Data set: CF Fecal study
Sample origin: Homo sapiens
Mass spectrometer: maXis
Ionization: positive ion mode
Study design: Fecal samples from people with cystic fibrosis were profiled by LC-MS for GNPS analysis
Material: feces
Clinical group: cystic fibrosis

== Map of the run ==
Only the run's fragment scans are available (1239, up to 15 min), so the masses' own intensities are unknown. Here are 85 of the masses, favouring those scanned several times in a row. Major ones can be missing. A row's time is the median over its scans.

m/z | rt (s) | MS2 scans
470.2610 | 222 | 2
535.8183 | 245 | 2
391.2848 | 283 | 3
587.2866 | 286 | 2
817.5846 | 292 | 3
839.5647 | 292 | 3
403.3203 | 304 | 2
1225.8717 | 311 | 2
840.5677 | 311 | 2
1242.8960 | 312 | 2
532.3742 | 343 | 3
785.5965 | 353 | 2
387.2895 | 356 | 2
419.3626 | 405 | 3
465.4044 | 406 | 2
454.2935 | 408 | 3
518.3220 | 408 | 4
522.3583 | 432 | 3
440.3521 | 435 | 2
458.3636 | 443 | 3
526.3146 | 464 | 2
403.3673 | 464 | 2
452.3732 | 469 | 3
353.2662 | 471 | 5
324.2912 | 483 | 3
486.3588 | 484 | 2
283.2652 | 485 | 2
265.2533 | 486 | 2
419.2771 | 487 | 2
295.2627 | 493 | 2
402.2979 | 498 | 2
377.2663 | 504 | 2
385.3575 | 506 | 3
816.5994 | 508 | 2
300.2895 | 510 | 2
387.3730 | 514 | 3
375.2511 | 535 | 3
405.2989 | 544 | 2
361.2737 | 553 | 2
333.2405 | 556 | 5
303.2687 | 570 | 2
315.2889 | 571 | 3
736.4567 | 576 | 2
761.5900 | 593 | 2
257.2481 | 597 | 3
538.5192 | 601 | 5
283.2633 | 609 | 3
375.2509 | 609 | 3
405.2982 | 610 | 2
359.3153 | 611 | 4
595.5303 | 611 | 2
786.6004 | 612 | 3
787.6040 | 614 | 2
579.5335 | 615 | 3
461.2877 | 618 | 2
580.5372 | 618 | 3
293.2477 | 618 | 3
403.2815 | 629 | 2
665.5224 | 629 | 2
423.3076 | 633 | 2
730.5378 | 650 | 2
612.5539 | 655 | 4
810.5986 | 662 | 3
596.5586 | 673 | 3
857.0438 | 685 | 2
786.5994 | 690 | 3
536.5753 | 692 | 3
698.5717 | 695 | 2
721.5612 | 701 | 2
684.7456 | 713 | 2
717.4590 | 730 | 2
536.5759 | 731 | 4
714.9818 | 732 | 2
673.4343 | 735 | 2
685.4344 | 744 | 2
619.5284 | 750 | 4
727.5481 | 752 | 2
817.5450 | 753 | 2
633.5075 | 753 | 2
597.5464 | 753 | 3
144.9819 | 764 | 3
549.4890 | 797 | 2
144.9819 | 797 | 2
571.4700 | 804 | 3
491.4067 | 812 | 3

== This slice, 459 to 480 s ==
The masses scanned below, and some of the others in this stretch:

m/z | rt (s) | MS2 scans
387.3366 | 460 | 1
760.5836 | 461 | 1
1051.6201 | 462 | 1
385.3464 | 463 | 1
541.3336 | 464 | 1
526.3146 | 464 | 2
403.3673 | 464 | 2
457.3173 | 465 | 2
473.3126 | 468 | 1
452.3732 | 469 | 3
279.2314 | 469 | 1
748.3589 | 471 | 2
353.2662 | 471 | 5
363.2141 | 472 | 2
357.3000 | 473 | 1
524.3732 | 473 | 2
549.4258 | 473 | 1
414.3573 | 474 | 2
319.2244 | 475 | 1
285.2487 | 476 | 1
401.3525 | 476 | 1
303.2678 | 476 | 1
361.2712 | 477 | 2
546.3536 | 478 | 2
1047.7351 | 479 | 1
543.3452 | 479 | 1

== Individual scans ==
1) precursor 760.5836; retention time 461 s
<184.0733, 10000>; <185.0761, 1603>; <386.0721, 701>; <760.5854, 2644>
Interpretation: C42H83NO8P+; most likely C42H82NO8P as [M+H]+. No structure assigned. Likely class: Glycerophospholipids.

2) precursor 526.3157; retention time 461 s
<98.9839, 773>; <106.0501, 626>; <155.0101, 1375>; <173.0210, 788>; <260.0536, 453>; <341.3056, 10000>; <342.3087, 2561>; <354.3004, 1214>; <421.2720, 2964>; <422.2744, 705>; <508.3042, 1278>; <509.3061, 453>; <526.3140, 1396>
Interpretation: Assigned product ions: 508.3042 C24H47NO8P+, 421.2720 C21H42O6P+, 354.3004 C21H40NO3+, 341.3056 C21H41O3+, 173.0210 C3H10O6P+, 155.0101 C3H8O5P+. The ion is C24H49NO9P+. Likely class: Glycerophospholipids.

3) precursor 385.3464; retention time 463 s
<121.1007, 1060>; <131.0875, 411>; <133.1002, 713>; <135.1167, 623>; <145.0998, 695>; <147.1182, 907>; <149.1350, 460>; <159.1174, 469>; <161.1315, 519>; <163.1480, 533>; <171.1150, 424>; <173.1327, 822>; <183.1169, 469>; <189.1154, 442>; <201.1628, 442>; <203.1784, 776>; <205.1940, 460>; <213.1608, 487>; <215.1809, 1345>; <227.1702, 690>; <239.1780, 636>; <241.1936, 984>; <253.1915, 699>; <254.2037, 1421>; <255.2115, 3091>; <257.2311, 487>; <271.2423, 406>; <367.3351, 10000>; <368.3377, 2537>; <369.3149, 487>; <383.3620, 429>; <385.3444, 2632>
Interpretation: The ion is C27H45O+. Likely class: Steroids and steroid derivatives.

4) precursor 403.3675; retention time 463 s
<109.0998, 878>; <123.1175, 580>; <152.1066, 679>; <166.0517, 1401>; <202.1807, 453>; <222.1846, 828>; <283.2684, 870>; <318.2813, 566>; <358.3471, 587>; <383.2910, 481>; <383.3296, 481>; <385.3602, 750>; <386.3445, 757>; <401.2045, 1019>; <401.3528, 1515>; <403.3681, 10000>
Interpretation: Precursor loses CH3NO to 358.3471. Best ion formula, uncertain: C26H47N2O+. A better scan would help confirm this.

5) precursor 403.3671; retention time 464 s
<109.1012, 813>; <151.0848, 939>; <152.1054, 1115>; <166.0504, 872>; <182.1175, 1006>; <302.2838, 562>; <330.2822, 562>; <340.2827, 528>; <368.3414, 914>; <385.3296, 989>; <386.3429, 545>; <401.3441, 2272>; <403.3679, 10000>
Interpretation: Best ion formula, uncertain: C26H47N2O+. A better scan would help confirm this.

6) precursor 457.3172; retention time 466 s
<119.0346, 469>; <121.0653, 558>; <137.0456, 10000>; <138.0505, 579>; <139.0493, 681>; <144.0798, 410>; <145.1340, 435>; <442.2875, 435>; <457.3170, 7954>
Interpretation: Low-mass fragments fit 139.0493 C6H7N2O2+, 121.0653 C8H9O+.

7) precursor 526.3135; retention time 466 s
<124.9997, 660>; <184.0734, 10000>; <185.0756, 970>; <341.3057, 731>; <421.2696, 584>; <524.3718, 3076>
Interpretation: Likely the lipid LPS 18:0 (C24H48NO9P, [M+H]+).

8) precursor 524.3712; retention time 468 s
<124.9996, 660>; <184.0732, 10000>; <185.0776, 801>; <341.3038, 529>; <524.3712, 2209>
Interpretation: [M+H]+ of LPC 18:0, C26H54NO7P (rule-based lipid annotation).

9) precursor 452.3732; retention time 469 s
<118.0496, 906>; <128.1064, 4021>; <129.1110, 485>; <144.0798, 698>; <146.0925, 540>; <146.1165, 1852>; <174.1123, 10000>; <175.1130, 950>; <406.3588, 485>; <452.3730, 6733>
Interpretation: Tentative formulas, best first: C27H50NO4+, score 0.78. Assuming C27H50NO4+: assigned ions: 174.1123 C8H16NO3+, 128.1064 C7H14NO+.

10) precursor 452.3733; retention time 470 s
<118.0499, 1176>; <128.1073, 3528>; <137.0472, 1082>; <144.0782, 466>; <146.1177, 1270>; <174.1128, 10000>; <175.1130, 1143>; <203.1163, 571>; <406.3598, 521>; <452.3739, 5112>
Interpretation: Low-mass fragments fit 174.1128 C8H16NO3+, 146.1177 C7H16NO2+, 128.1073 C7H14NO+, 118.0499 C4H8NO3+. Tentative formulas, best first: C27H50NO4+, score 0.72.

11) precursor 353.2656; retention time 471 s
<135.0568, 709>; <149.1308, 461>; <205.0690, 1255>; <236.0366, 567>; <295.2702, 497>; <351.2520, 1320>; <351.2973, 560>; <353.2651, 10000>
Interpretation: Best ion formula, uncertain: C19H38NaO4+. A better scan would help confirm this.

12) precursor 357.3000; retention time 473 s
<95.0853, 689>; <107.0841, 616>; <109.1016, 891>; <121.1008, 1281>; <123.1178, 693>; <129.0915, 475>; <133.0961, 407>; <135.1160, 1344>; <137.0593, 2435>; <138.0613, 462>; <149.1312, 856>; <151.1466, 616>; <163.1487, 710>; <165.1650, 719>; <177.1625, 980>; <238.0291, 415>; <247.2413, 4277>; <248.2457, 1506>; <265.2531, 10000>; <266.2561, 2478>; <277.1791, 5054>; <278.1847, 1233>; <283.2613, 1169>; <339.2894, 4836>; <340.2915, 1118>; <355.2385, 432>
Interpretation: Peaks explained: 339.2894 C21H39O3+, 265.2531 C18H33O+. C21H41O4+; most likely C21H40O4 as [M+H]+. No structure assigned. Likely class: Glycerolipids.

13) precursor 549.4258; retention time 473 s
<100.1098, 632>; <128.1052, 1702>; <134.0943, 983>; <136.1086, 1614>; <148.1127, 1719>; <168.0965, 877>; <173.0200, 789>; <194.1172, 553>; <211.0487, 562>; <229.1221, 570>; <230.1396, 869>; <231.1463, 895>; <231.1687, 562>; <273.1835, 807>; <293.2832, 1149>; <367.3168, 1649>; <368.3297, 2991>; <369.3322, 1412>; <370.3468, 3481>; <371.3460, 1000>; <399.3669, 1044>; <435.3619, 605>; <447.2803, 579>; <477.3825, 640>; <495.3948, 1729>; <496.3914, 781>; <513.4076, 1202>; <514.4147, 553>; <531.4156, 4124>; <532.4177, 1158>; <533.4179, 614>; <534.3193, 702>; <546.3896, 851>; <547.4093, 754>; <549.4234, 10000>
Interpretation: Precursor loses H2O to 531.4156, 3 H2O to 495.3948. Assigned product ions: 531.4156 C32H55N2O4+, 370.3468 C26H44N+. Best ion formula, uncertain: C32H57N2O5+.
Chance of each structure for C32H56N2O5 [M+H]+:
0.15 CCOC(=O)C(CCCCN)NC(=O)CCC(C)C1CCC2C3C(O)CC4CC(O)CCC4(C)C3CCC12C
0.05 CCCCCCCC(O)CCCCCCC(C(=O)O)C(O)C1CCC2C(CC3=CCNC(N)=C3)CCC2(O)C1
0.80 not listed

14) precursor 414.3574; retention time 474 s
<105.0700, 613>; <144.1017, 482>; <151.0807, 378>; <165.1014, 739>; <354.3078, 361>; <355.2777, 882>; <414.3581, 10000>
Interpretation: Best ion formula, uncertain: C24H48NO4+.

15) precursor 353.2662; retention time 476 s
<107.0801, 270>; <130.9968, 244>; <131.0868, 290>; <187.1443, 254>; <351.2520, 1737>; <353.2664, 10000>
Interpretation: Best ion formula, uncertain: C19H38NaO4+. A better scan would help confirm this.

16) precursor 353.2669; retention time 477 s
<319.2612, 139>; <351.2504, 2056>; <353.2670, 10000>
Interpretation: Best ion formula, uncertain: C19H38NaO4+.

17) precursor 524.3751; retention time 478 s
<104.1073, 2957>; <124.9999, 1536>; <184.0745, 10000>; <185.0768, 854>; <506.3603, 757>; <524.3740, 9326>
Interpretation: The ion is C26H55NO7P+. Likely class: Glycerophospholipids.

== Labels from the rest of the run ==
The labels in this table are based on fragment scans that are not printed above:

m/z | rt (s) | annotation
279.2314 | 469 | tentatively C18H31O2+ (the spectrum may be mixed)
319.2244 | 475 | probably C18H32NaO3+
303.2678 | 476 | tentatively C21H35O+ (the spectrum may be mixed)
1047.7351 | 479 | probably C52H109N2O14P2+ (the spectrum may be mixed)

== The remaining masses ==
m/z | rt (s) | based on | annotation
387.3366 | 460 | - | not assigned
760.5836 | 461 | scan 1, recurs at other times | probably C42H82NO8P [M+H]+ (perhaps background, or a peak's tail)
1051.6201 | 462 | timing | probably [2M+H]+ of the molecule that gives 526.3146 (likely LPS 18:0)
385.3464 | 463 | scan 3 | C27H45O+
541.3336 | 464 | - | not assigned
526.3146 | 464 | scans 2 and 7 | likely LPS 18:0, C24H48NO9P [M+H]+
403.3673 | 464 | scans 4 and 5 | tentatively C26H47N2O+
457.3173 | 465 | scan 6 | not assigned
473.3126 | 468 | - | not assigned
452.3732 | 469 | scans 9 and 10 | not assigned
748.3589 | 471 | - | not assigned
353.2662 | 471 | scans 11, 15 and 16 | tentatively C19H38NaO4+
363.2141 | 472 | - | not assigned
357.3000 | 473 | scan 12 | probably C21H40O4 [M+H]+
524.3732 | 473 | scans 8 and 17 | LPC 18:0, C26H54NO7P [M+H]+
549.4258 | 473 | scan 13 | tentatively C32H57N2O5+
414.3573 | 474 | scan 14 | tentatively C24H48NO4+
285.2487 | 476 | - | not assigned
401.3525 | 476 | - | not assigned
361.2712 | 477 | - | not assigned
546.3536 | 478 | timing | probably [M+Na]+ of the molecule that gives 524.3732 (LPC 18:0)
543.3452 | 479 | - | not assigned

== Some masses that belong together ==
- At 464 s, 2 masses probably come from one molecule, likely LPS 18:0 (C24H48NO9P): 526.3146 [M+H]+ and 1051.6201 [2M+H]+.
- At 473 s, 2 masses probably come from one molecule, LPC 18:0 (C26H54NO7P): 524.3732 [M+H]+ and 546.3536 [M+Na]+.